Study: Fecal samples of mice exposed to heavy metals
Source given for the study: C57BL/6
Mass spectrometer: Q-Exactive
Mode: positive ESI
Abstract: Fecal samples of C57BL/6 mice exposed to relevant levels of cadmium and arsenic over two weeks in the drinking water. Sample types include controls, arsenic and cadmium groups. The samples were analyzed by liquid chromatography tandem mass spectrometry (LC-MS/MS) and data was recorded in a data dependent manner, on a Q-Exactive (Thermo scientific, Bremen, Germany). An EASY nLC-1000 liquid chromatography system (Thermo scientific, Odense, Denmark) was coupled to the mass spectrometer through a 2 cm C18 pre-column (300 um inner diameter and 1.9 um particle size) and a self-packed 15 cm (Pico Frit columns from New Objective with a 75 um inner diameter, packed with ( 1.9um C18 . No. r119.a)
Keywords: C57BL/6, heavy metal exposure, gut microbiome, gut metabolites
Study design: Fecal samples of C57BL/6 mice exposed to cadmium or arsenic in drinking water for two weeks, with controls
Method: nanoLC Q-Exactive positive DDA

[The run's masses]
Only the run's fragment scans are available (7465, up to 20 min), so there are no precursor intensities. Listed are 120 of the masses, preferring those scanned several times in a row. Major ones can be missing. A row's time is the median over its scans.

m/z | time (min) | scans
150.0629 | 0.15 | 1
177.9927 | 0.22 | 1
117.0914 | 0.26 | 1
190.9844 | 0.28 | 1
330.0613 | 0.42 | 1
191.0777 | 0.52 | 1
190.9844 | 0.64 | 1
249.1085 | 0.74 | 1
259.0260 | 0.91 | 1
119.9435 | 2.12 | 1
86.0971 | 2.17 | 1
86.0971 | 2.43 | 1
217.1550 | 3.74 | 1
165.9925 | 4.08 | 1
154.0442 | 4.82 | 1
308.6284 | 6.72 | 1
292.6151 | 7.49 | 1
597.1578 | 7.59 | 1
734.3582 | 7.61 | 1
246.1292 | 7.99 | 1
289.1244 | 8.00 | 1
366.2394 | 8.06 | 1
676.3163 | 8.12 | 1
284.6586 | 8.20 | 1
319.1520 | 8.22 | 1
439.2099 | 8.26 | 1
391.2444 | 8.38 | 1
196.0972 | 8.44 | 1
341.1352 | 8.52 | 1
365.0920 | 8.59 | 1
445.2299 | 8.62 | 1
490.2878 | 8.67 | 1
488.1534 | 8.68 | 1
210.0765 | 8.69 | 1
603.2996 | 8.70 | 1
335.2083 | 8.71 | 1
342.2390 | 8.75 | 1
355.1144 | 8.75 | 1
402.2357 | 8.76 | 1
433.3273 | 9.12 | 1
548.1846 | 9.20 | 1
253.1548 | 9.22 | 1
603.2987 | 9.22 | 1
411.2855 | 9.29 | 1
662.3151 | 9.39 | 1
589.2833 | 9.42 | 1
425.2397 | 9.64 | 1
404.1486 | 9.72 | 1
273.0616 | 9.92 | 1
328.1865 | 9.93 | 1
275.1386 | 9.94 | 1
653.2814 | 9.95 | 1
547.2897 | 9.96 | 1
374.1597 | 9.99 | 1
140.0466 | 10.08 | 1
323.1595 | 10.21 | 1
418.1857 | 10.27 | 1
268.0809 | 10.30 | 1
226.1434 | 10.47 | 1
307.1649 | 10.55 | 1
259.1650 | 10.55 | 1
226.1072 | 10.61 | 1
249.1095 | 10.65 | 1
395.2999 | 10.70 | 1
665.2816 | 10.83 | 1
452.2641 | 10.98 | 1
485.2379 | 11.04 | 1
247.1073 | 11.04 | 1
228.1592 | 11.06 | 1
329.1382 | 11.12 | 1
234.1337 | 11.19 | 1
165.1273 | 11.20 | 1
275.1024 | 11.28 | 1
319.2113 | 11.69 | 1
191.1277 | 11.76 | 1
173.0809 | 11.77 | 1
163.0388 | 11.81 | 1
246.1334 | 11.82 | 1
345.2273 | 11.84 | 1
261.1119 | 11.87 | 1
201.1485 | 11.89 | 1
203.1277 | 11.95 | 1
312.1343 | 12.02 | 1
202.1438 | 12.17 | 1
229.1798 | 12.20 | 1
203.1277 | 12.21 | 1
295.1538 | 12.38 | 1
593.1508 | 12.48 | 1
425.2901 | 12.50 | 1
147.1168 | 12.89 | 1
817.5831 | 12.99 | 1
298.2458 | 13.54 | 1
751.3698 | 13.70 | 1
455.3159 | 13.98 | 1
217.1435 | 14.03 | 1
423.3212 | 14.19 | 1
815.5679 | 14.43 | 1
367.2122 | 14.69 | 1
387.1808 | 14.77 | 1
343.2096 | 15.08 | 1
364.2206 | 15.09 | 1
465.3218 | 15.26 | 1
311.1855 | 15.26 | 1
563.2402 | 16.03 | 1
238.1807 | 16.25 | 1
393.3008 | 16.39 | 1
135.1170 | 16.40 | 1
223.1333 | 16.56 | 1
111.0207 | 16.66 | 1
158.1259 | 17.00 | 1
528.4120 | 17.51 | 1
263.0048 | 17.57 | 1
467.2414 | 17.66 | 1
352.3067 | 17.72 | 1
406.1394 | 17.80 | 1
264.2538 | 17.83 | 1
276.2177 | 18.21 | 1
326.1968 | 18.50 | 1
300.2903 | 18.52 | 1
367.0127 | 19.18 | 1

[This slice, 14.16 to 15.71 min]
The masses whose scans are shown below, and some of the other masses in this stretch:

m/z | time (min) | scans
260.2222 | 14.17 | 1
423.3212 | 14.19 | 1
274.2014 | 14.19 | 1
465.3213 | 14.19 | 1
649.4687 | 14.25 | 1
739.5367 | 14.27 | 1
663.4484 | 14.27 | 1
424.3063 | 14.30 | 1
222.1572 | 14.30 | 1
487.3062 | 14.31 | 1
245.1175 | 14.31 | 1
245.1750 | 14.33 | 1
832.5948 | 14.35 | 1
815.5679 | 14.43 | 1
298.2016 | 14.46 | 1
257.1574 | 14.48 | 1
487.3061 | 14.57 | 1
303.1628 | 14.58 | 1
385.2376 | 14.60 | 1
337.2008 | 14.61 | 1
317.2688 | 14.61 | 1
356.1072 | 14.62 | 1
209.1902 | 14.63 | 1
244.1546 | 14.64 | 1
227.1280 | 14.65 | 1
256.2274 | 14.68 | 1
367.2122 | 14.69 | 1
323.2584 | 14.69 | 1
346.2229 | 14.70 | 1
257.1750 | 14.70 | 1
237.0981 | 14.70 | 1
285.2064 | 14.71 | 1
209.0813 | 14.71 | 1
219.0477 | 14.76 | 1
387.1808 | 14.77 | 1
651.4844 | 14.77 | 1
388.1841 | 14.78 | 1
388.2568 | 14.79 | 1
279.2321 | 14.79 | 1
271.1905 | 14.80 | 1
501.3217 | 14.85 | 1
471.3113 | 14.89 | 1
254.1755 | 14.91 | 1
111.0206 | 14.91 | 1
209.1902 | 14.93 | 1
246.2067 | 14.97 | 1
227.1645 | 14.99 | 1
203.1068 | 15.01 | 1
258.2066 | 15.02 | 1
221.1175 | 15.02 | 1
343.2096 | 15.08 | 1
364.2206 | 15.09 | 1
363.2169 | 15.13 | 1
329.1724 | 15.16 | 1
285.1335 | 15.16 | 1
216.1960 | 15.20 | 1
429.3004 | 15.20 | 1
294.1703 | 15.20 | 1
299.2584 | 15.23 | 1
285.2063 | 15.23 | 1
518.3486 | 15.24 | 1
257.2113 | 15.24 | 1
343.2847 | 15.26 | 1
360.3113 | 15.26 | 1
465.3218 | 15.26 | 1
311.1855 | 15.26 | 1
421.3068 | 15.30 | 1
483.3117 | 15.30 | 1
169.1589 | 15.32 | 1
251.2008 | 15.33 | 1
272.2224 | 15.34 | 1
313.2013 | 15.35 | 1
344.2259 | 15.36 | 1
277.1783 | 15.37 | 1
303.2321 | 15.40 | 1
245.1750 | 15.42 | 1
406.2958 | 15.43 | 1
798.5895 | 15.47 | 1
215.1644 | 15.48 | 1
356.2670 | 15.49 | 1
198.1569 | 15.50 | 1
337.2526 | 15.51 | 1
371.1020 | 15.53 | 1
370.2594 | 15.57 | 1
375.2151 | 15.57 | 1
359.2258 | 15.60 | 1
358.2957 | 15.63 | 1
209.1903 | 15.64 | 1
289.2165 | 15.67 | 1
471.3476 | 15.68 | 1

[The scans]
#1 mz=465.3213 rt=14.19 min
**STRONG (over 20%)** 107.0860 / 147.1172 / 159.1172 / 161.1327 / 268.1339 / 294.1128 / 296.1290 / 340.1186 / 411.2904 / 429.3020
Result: Ion C27H45O6+, likely [M+H]+ of C27H44O6; structure open. (p = 0.79). Likely class: Steroids and steroid derivatives.
Annotated peaks:
m/z 107.0860 C8H11+
m/z 147.1172 C11H15+
m/z 159.1172 C12H15+
m/z 161.1327 C12H17+
m/z 411.2904 C27H39O3+ loss of 3 H2O
m/z 429.3020 C27H41O4+ loss of 2 H2O

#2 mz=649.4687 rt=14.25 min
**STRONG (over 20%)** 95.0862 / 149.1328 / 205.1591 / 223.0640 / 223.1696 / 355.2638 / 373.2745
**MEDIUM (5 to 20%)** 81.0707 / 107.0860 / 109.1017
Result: Ion C38H65O8+, likely [M+H]+ of C38H64O8; structure open. (p = 0.88).
Ranked candidates for C38H64O8 [M+H]+:
CC(CCC(=O)O)C1CCC2C3C(O)CC4CC(OC(=O)CCCCCCCCCCCCC(=O)O)CCC4(C)C3CC(O)C12C (in silico) (15%)
none of these (85%)
Annotated peaks:
m/z 81.0707 C6H9+
m/z 95.0862 C7H11+
m/z 107.0860 C8H11+
m/z 109.1017 C8H13+
m/z 149.1328 C11H17+
m/z 205.1591 C14H21O+
m/z 223.1696 C14H23O2+
m/z 355.2638 C24H35O2+
m/z 373.2745 C24H37O3+

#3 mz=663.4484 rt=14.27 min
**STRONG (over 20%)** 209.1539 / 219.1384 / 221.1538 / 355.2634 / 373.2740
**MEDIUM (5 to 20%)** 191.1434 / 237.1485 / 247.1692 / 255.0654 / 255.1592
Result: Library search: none. Tentative formulas, best first: C38H63O9+, score 0.62. If right, neutral C38H62O9, [M+H]+. Under C38H63O9+: peaks explained: 373.2740 C24H37O3+, 355.2634 C24H35O2+, 255.1592 C14H23O4+, 255.0654 C15H11O4+, 247.1692 C16H23O2+, 237.1485 C14H21O3+, 221.1538 C14H21O2+, 219.1384 C14H19O2+, 209.1539 C13H21O2+, 191.1434 C13H19O+.

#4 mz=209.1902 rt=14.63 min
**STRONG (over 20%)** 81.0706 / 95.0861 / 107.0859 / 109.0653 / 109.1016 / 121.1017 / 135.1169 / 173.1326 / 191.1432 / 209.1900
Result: Ion C14H25O+, likely [M+H]+ of C14H24O; structure open. (p = 0.89).
Annotated peaks:
m/z 81.0706 C6H9+
m/z 95.0861 C7H11+
m/z 107.0859 C8H11+
m/z 109.0653 C7H9O+
m/z 109.1016 C8H13+
m/z 121.1017 C9H13+ loss of C5H12O
m/z 135.1169 C10H15+ loss of C4H10O
m/z 209.1900 C14H25O+ (precursor)

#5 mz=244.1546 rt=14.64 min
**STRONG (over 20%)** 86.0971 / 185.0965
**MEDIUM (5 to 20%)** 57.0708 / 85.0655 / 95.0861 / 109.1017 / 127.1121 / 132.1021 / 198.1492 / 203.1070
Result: Ion formula C12H22NO4+; adduct and structure open. Some main peaks are unassigned, so the spectrum may be mixed.

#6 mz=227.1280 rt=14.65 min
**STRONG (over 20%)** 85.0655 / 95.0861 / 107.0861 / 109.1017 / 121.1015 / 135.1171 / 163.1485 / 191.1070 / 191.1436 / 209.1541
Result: Ion C12H19O4+, likely [M+H]+ of C12H18O4; structure open. (p = 0.81).
Annotated peaks:
m/z 85.0655 C5H9O+
m/z 95.0861 C7H11+
m/z 107.0861 C8H11+
m/z 109.1017 C8H13+
m/z 121.1015 C9H13+
m/z 135.1171 C10H15+ loss of C2H4O4
m/z 191.1070 C12H15O2+ loss of 2 H2O

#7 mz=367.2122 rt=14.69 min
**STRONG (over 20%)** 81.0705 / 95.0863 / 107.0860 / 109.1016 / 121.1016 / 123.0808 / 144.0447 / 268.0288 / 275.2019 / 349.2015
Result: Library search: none. Tentative formulas, best first: C21H27N4O2+, score 0.11. Losses from the precursor: H2O to 349.2015. By mass alone: 121.1016 C9H13+, 109.1016 C8H13+, 107.0860 C8H11+, 95.0863 C7H11+, 81.0705 C6H9+.

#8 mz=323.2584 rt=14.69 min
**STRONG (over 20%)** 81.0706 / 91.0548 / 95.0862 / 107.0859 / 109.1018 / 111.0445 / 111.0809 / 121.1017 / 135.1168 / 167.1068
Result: Ion C20H35O3+, likely [M+H]+ of C20H34O3; structure open. (p = 0.74).
Annotated peaks:
m/z 81.0706 C6H9+
m/z 91.0548 C7H7+
m/z 95.0862 C7H11+
m/z 107.0859 C8H11+
m/z 109.1018 C8H13+
m/z 111.0445 C6H7O2+
m/z 111.0809 C7H11O+
m/z 121.1017 C9H13+
m/z 135.1168 C10H15+
m/z 167.1068 C10H15O2+

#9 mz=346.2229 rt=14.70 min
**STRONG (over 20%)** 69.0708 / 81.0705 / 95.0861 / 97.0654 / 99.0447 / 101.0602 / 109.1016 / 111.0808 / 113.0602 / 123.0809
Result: Ion C17H32NO6+, likely [M+NH4]+ of C17H28O6; structure open. (p = 0.87).
Annotated peaks:
m/z 69.0708 C5H9+
m/z 81.0705 C6H9+
m/z 95.0861 C7H11+
m/z 97.0654 C6H9O+
m/z 99.0447 C5H7O2+
m/z 101.0602 C5H9O2+
m/z 109.1016 C8H13+
m/z 111.0808 C7H11O+
m/z 113.0602 C6H9O2+
m/z 123.0809 C8H11O+

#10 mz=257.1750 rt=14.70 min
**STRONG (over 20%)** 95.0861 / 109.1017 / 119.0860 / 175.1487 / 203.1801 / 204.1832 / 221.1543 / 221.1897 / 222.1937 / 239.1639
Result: Ion C14H25O4+, likely [M+H]+ of C14H24O4; structure open. (p = 0.88).
Annotated peaks:
m/z 95.0861 C7H11+
m/z 109.1017 C8H13+
m/z 119.0860 C9H11+
m/z 175.1487 C13H19+
m/z 221.1543 C14H21O2+ loss of 2 H2O
m/z 239.1639 C14H23O3+ loss of H2O

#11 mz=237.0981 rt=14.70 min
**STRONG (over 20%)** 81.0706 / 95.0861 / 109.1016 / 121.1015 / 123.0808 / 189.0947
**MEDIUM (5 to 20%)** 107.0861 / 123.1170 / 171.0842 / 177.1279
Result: Ion C10H21O2S2+, likely [M+H]+ of C10H20O2S2; structure open. (p = 0.77).
Ranked candidates for C10H20O2S2 [M+H]+:
6,8-bis(methylsulfanyl)octanoic acid, CSCCC(CCCCC(=O)O)SC (22%)
CSC(CCCCCCC(=O)O)SC (in silico) (4%)
none of these (74%)
Annotated peaks:
m/z 81.0706 C6H9+
m/z 95.0861 C7H11+
m/z 107.0861 C8H11+
m/z 109.1016 C8H13+
m/z 121.1015 C9H13+
m/z 123.0808 C8H11O+
m/z 123.1170 C9H15+
m/z 171.0842 C9H15OS+
m/z 189.0947 C9H17O2S+ loss of CH4S

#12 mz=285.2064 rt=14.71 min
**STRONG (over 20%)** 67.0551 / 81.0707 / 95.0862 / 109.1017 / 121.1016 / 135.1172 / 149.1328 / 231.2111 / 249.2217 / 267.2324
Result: Ion formula C16H29O4+; adduct and structure open. (p = 1.00).
Annotated peaks:
m/z 67.0551 C5H7+
m/z 81.0707 C6H9+
m/z 95.0862 C7H11+
m/z 109.1017 C8H13+
m/z 121.1016 C9H13+
m/z 135.1172 C10H15+
m/z 149.1328 C11H17+

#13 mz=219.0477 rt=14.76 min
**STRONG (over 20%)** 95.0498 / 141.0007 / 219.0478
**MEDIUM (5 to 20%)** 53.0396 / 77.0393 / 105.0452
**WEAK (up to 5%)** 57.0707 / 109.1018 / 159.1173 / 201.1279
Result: [M+H]+ of C12H10O2S, probably Diphenylsulfone, O=S(=O)(c1ccccc1)c1ccccc1. (p = 0.87). Likely class: Benzene and substituted derivatives.
Ranked candidates for C12H10O2S [M+H]+:
Diphenylsulfone, O=S(=O)(c1ccccc1)c1ccccc1 (87%)
none of these (13%)
Annotated peaks:
m/z 53.0396 C4H5+
m/z 77.0393 C6H5+ phenyl
m/z 95.0498 C6H7O+
m/z 141.0007 C6H5O2S+ (*S(=O)(=O)c1ccccc1)
m/z 219.0478 C12H11O2S+ (precursor)

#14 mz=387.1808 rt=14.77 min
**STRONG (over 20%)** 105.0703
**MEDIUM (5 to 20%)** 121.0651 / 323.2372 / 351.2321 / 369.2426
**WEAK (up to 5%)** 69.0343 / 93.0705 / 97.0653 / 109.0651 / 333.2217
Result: Tentatively Cc1ccc(C2OC3COC(c4ccc(C)cc4)OC3C(C(O)CO)O2)cc1 or a related isomer (C22H26O6, [M+H]+). (p = 0.51).
Ranked candidates for C22H26O6 [M+H]+:
Cc1ccc(C2OC3COC(c4ccc(C)cc4)OC3C(C(O)CO)O2)cc1 (38%)
Cc1ccc(C2OCC(C(O)C(O)C3COC(c4ccc(C)cc4)O3)O2)cc1 (4%)
Cc1ccc(C2OCC(C3OC(c4ccc(C)cc4)OC3C(O)CO)O2)cc1 (4%)
none of these (54%)
Annotated peaks:
m/z 69.0343 C4H5O+
m/z 97.0653 C6H9O+
m/z 105.0703 C8H9+
m/z 121.0651 C8H9O+

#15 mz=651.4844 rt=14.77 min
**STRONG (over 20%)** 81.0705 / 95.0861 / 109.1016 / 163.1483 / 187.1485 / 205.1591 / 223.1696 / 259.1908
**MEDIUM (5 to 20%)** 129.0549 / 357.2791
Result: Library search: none. Tentative formulas, best first: C38H67O8+, score 0.83. If right, neutral C38H66O8, [M+H]+. Under C38H67O8+: fragments: 357.2791 C24H37O2+, 259.1908 C14H27O4+, 223.1696 C14H23O2+, 205.1591 C14H21O+, 187.1485 C14H19+, 163.1483 C12H19+, 129.0549 C6H9O3+, 109.1016 C8H13+, 95.0861 C7H11+, 81.0705 C6H9+.

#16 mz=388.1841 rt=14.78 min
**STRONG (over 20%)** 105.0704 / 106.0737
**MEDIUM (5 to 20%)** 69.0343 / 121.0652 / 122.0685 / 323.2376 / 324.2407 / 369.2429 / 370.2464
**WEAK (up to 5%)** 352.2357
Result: Ion C22H27O6+, likely [M+H]+ of C22H26O6; structure open. What was isolated is the M+1 isotope of that ion. (p = 0.71)

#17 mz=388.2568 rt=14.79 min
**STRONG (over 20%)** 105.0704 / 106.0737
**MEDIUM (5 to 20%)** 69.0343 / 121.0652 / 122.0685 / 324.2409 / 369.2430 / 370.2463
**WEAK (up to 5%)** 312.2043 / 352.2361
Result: Best ion formula, uncertain: C24H35O4+. What was isolated is the M+1 isotope of that ion. (p = 0.84)

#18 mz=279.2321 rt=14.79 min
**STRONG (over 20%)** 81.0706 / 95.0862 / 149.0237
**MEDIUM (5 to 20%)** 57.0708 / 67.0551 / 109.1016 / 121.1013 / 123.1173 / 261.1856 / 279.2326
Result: Ion formula C18H31O2+; adduct and structure open. (p = 1.00). Likely class: Fatty Acyls.
Annotated peaks:
m/z 57.0708 C4H9+
m/z 67.0551 C5H7+
m/z 81.0706 C6H9+
m/z 95.0862 C7H11+
m/z 109.1016 C8H13+
m/z 121.1013 C9H13+
m/z 123.1173 C9H15+
m/z 279.2326 C18H31O2+ (precursor)

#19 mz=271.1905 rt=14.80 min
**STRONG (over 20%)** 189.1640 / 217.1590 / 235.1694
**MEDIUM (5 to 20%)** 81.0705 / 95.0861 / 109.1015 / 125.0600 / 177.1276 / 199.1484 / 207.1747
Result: Ion C15H27O4+, likely [M+H]+ of C15H26O4; structure open. (p = 0.83). Likely class: Fatty Acyls.
Annotated peaks:
m/z 81.0705 C6H9+
m/z 95.0861 C7H11+
m/z 109.1015 C8H13+
m/z 125.0600 C7H9O2+
m/z 177.1276 C12H17O+
m/z 189.1640 C14H21+
m/z 199.1484 C15H19+
m/z 207.1747 C14H23O+ loss of CH2O2 + H2O
m/z 217.1590 C15H21O+ loss of 3 H2O
m/z 235.1694 C15H23O2+ loss of 2 H2O

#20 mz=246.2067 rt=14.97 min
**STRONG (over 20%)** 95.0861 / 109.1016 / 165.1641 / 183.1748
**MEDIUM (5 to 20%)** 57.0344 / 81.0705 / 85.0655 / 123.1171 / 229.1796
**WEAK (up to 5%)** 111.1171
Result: Ion formula C13H28NO3+; adduct and structure open. (p = 1.00).
Annotated peaks:
m/z 57.0344 C3H5O+
m/z 81.0705 C6H9+
m/z 85.0655 C5H9O+
m/z 95.0861 C7H11+
m/z 109.1016 C8H13+
m/z 111.1171 C8H15+
m/z 123.1171 C9H15+
m/z 165.1641 C12H21+
m/z 183.1748 C12H23O+ loss of CH5NO2
m/z 229.1796 C13H25O3+ loss of NH3

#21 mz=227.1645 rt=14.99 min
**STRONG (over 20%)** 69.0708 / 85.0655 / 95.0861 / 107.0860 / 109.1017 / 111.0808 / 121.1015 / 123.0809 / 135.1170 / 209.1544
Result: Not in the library, but it fragments like Walleminone (C=C1CC(O)C(O)C(C)C(=O)CC2C1CC2(C)C) offset by -26.0157 = -C2H2. 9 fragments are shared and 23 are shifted. That gives C13H22O3 ([M+H]+). The formula is firmer than the structure.
Annotated peaks:
m/z 69.0708 C5H9+
m/z 85.0655 C5H9O+
m/z 95.0861 C7H11+
m/z 107.0860 C8H11+
m/z 109.1017 C8H13+
m/z 111.0808 C7H11O+
m/z 121.1015 C9H13+
m/z 123.0809 C8H11O+
m/z 135.1170 C10H15+ loss of C3H8O3
m/z 209.1544 C13H21O2+ loss of H2O

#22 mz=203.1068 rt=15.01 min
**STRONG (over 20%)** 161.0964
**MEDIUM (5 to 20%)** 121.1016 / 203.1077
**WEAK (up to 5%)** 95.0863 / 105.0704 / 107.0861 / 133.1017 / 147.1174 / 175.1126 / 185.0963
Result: Ion formula C13H15O2+; adduct and structure open. (p = 1.00).
Annotated peaks:
m/z 121.1016 C9H13+ loss of C4H2O2
m/z 161.0964 C11H13O+ loss of C2H2O
m/z 203.1077 C13H15O2+ (precursor)

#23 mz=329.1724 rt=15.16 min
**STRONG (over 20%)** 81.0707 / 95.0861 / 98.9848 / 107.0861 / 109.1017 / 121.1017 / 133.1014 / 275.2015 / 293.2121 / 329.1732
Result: Ion C18H26NaO4+, likely [M+Na]+ of C18H26O4; structure open. Another ion of the same compound would help confirm this. (p = 0.93).
Annotated peaks:
m/z 81.0707 C6H9+
m/z 95.0861 C7H11+
m/z 107.0861 C8H11+
m/z 109.1017 C8H13+
m/z 121.1017 C9H13+
m/z 133.1014 C10H13+
m/z 329.1732 C18H26NaO4+ (precursor)

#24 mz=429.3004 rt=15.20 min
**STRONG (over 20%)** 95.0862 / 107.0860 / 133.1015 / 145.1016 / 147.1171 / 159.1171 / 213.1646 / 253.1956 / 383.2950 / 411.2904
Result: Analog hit: diosgenin | CC1CCC2(OC1)OC1CC3C4CC=C5CC(O)CCC5(C)C4CCC3(C)C1C2C | [M+H-H2O]+ | delta +31.9898 | +O2. 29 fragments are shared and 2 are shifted. Ion formula C27H41O4+. Treat the relationship as a lead only.
Annotated peaks:
m/z 95.0862 C7H11+
m/z 107.0860 C8H11+
m/z 133.1015 C10H13+
m/z 145.1016 C11H13+
m/z 147.1171 C11H15+
m/z 159.1171 C12H15+
m/z 213.1646 C16H21+
m/z 253.1956 C19H25+
m/z 411.2904 C27H39O3+ loss of H2O

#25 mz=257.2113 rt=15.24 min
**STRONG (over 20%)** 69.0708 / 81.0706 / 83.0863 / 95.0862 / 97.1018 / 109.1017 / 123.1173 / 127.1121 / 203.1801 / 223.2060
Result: Ion C15H29O3+, likely [M+H]+ of C15H28O3; structure open. (p = 0.90).
Annotated peaks:
m/z 69.0708 C5H9+
m/z 81.0706 C6H9+
m/z 83.0863 C6H11+
m/z 95.0862 C7H11+
m/z 97.1018 C7H13+
m/z 109.1017 C8H13+
m/z 123.1173 C9H15+
m/z 127.1121 C8H15O+
m/z 203.1801 C15H23+ loss of 3 H2O

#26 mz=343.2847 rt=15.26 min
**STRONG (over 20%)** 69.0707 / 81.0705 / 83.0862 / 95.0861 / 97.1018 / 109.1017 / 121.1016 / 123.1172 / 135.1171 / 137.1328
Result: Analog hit: 11-deoxy Prostaglandin F1-beta | CCCCCC(O)C=CC1CCC(O)C1CCCCCCC(=O)O | [M+H]+ | delta +2.0157 | +H2. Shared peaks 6, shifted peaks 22. So [M+H]+ of C20H38O4. Treat the relationship as a lead only.
Annotated peaks:
m/z 69.0707 C5H9+
m/z 81.0705 C6H9+
m/z 83.0862 C6H11+
m/z 95.0861 C7H11+
m/z 97.1018 C7H13+
m/z 109.1017 C8H13+
m/z 121.1016 C9H13+
m/z 123.1172 C9H15+
m/z 135.1171 C10H15+
m/z 137.1328 C10H17+

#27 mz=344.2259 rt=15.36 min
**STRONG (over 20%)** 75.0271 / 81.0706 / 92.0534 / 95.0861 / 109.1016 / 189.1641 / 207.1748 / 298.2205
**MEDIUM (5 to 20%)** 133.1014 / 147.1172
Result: Ion C18H34NO3S+, likely [M+H]+ of C18H33NO3S; structure open. (p = 0.93).
Annotated peaks:
m/z 75.0271 C3H7S+
m/z 81.0706 C6H9+
m/z 92.0534 C3H10NS+
m/z 95.0861 C7H11+
m/z 109.1016 C8H13+
m/z 133.1014 C10H13+
m/z 147.1172 C11H15+
m/z 189.1641 C14H21+
m/z 207.1748 C14H23O+
m/z 298.2205 C17H32NOS+ loss of CH2O2

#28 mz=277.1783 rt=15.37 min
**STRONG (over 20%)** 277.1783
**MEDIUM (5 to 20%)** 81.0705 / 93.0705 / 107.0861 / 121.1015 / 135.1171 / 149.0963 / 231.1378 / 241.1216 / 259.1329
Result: Ion C15H26NaO3+, likely [M+Na]+ of C15H26O3; structure open. Another ion of the same compound would help confirm this. (p = 0.83).
Annotated peaks:
m/z 81.0705 C6H9+
m/z 93.0705 C7H9+
m/z 107.0861 C8H11+
m/z 121.1015 C9H13+
m/z 135.1171 C10H15+
m/z 149.0963 C10H13O+
m/z 231.1378 C13H20NaO2+ loss of C2H6O
m/z 277.1783 C15H26NaO3+ (precursor)

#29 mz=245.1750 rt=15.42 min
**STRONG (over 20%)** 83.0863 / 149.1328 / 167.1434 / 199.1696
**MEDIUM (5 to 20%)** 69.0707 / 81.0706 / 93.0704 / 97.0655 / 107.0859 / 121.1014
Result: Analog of Dodecanedioic acid (O=C(O)CCCCCCCCCCC(=O)O); mass difference +14.0157, +CH2. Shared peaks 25, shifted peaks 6. So [M+H]+ of C13H24O4. Suggests one more CH2 (methylated form or homolog). The formula is firmer than the structure.
Annotated peaks:
m/z 69.0707 C5H9+
m/z 81.0706 C6H9+
m/z 83.0863 C6H11+
m/z 93.0704 C7H9+
m/z 97.0655 C6H9O+
m/z 107.0859 C8H11+
m/z 121.1014 C9H13+
m/z 149.1328 C11H17+
m/z 167.1434 C11H19O+ loss of C2H6O3
m/z 199.1696 C12H23O2+ loss of CH2O2

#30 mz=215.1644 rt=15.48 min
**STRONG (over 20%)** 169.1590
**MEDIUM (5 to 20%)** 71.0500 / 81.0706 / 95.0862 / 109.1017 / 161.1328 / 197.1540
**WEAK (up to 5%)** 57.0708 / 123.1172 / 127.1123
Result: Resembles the [M+H-H2O]+ spectrum of Sebacic acid (O=C(O)CCCCCCCCC(=O)O, m/z 185.1172); the precursor differs by +C2H6. (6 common, 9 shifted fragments) Ion formula C12H23O3+. The link is tentative.
Annotated peaks:
m/z 81.0706 C6H9+
m/z 95.0862 C7H11+
m/z 109.1017 C8H13+
m/z 123.1172 C9H15+ loss of C3H8O3
m/z 127.1123 C8H15O+ loss of C4H8O2
m/z 161.1328 C12H17+ loss of 3 H2O
m/z 169.1590 C11H21O+ loss of CH2O2
m/z 197.1540 C12H21O2+ loss of H2O

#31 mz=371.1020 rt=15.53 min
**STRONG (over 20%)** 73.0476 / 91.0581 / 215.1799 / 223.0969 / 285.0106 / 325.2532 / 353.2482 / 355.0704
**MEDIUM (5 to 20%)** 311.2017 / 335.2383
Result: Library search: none. No formula scored well.

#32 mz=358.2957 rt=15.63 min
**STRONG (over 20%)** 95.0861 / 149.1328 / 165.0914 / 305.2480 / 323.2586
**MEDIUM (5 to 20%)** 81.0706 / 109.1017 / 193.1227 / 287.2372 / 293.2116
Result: Ion formula C20H40NO4+; adduct and structure open. (p = 0.93).
Annotated peaks:
m/z 81.0706 C6H9+
m/z 95.0861 C7H11+
m/z 109.1017 C8H13+
m/z 149.1328 C11H17+
m/z 165.0914 C10H13O2+
m/z 193.1227 C12H17O2+
m/z 287.2372 C20H31O+
m/z 305.2480 C20H33O2+ loss of 2 H2O + NH3
m/z 323.2586 C20H35O3+ loss of H2O + NH3

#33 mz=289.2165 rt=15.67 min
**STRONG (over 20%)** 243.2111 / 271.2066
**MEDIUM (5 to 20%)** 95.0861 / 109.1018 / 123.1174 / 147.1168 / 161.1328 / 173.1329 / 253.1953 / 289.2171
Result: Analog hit: Valerenic acid | CC(=CC1CCC(C)C2CCC(C)=C12)C(=O)O | [M+H]+ | delta +54.0470 | +C4H6. 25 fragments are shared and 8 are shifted. Ion C19H29O2+, neutral C19H28O2. The link is tentative.
Annotated peaks:
m/z 95.0861 C7H11+
m/z 109.1018 C8H13+
m/z 123.1174 C9H15+
m/z 147.1168 C11H15+
m/z 161.1328 C12H17+
m/z 173.1329 C13H17+
m/z 243.2111 C18H27+ loss of CH2O2
m/z 253.1953 C19H25+ loss of 2 H2O
m/z 271.2066 C19H27O+ loss of H2O
m/z 289.2171 C19H29O2+ (precursor)

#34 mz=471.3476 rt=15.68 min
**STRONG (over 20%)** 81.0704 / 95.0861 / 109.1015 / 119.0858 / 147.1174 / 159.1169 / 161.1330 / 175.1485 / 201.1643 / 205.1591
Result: Level 4: C30H47O4+.
Annotated peaks:
m/z 81.0704 C6H9+
m/z 95.0861 C7H11+
m/z 109.1015 C8H13+
m/z 119.0858 C9H11+
m/z 147.1174 C11H15+
m/z 159.1169 C12H15+
m/z 161.1330 C12H17+
m/z 175.1485 C13H19+
m/z 201.1643 C15H21+
m/z 205.1591 C14H21O+

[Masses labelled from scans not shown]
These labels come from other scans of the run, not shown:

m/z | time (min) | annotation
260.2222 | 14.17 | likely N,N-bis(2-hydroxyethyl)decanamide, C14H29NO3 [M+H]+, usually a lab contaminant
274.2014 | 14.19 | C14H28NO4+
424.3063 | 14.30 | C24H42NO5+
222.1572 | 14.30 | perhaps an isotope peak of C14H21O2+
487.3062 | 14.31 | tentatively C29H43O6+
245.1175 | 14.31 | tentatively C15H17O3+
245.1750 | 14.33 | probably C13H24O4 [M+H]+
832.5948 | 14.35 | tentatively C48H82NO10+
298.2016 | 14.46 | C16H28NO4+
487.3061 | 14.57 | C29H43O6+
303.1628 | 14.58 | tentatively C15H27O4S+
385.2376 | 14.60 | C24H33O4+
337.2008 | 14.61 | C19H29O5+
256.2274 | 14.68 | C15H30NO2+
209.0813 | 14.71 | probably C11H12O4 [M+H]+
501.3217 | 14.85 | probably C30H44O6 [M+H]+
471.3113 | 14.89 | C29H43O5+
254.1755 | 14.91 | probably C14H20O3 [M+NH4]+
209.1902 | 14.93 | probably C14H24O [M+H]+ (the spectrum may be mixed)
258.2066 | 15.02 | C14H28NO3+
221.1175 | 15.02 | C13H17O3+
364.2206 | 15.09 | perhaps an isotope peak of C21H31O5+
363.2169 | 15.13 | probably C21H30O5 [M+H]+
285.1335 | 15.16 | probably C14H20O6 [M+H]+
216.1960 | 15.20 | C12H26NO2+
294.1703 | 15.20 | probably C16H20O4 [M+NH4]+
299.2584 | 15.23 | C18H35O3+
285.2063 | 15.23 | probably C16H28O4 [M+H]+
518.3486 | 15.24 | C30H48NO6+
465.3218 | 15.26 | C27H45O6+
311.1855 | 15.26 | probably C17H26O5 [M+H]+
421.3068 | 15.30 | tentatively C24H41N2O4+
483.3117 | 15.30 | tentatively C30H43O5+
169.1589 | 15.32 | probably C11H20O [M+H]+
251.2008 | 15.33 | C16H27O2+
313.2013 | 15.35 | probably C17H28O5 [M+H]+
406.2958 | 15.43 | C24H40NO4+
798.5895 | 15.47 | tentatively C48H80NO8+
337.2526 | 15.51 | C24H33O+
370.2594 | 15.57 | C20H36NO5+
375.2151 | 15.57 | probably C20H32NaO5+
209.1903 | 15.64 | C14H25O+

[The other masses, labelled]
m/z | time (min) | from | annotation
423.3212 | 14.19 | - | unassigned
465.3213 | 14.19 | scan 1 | probably C27H44O6 [M+H]+
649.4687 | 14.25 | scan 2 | probably C38H64O8 [M+H]+
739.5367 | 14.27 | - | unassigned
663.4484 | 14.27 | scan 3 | unassigned
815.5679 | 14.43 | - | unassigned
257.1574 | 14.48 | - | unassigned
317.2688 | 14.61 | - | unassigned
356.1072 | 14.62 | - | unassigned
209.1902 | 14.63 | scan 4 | probably C14H24O [M+H]+
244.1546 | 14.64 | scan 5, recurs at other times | probably C12H22NO4+ (the spectrum may be mixed) (perhaps background, or a peak's tail)
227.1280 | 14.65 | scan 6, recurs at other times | probably C12H18O4 [M+H]+ (perhaps background, or a peak's tail)
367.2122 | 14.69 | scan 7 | unassigned
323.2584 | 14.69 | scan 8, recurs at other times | probably C20H34O3 [M+H]+ (perhaps background, or a peak's tail)
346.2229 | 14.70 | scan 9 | probably C17H28O6 [M+NH4]+
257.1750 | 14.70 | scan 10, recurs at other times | probably C14H24O4 [M+H]+ (perhaps background, or a peak's tail)
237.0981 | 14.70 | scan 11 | probably C10H20O2S2 [M+H]+
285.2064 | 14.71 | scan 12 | C16H29O4+
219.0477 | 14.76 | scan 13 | likely Diphenylsulfone, C12H10O2S [M+H]+, usually a lab contaminant
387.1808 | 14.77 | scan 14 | tentatively Cc1ccc(C2OC3COC(c4ccc(C)cc4)OC3C(C(O)CO)O2)cc1 or an isomer, C22H26O6 [M+H]+
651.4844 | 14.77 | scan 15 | unassigned
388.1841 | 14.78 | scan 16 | perhaps an isotope peak of C22H27O6+
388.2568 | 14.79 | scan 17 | perhaps an isotope peak of C24H35O4+
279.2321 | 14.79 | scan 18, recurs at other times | C18H31O2+ (perhaps background, or a peak's tail)
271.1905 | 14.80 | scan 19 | probably C15H26O4 [M+H]+
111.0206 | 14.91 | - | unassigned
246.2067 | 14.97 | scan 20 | C13H28NO3+
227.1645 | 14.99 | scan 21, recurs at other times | probably C13H22O3 [M+H]+ (perhaps background, or a peak's tail)
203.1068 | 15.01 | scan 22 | C13H15O2+
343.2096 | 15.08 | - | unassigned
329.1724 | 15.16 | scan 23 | probably C18H26O4 [M+Na]+
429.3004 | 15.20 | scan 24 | C27H41O4+
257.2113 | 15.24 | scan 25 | probably C15H28O3 [M+H]+
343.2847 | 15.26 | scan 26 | probably C20H38O4 [M+H]+
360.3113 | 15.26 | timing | probably [M+NH4]+ of the molecule that gives 343.2847 (C20H38O4)
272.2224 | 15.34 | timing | probably [M+NH4]+ of the molecule that gives 277.1783 (C15H26O3)
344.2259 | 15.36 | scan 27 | probably C18H33NO3S [M+H]+
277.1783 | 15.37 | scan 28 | probably C15H26O3 [M+Na]+
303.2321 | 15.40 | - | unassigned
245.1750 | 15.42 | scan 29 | probably C13H24O4 [M+H]+
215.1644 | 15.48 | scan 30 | C12H23O3+
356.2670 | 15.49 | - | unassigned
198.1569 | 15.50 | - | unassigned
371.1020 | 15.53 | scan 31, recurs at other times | unassigned (perhaps background, or a peak's tail)
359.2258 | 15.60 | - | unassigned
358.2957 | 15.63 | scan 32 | C20H40NO4+
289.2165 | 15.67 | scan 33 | probably C19H28O2 [M+H]+
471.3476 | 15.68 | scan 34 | C30H47O4+

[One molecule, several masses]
- At 15.26 min, 2 masses probably come from one molecule, C20H38O4: 343.2847 [M+H]+ and 360.3113 [M+NH4]+.
- At 15.37 min, 2 masses probably come from one molecule, C15H26O3: 277.1783 [M+Na]+ and 272.2224 [M+NH4]+.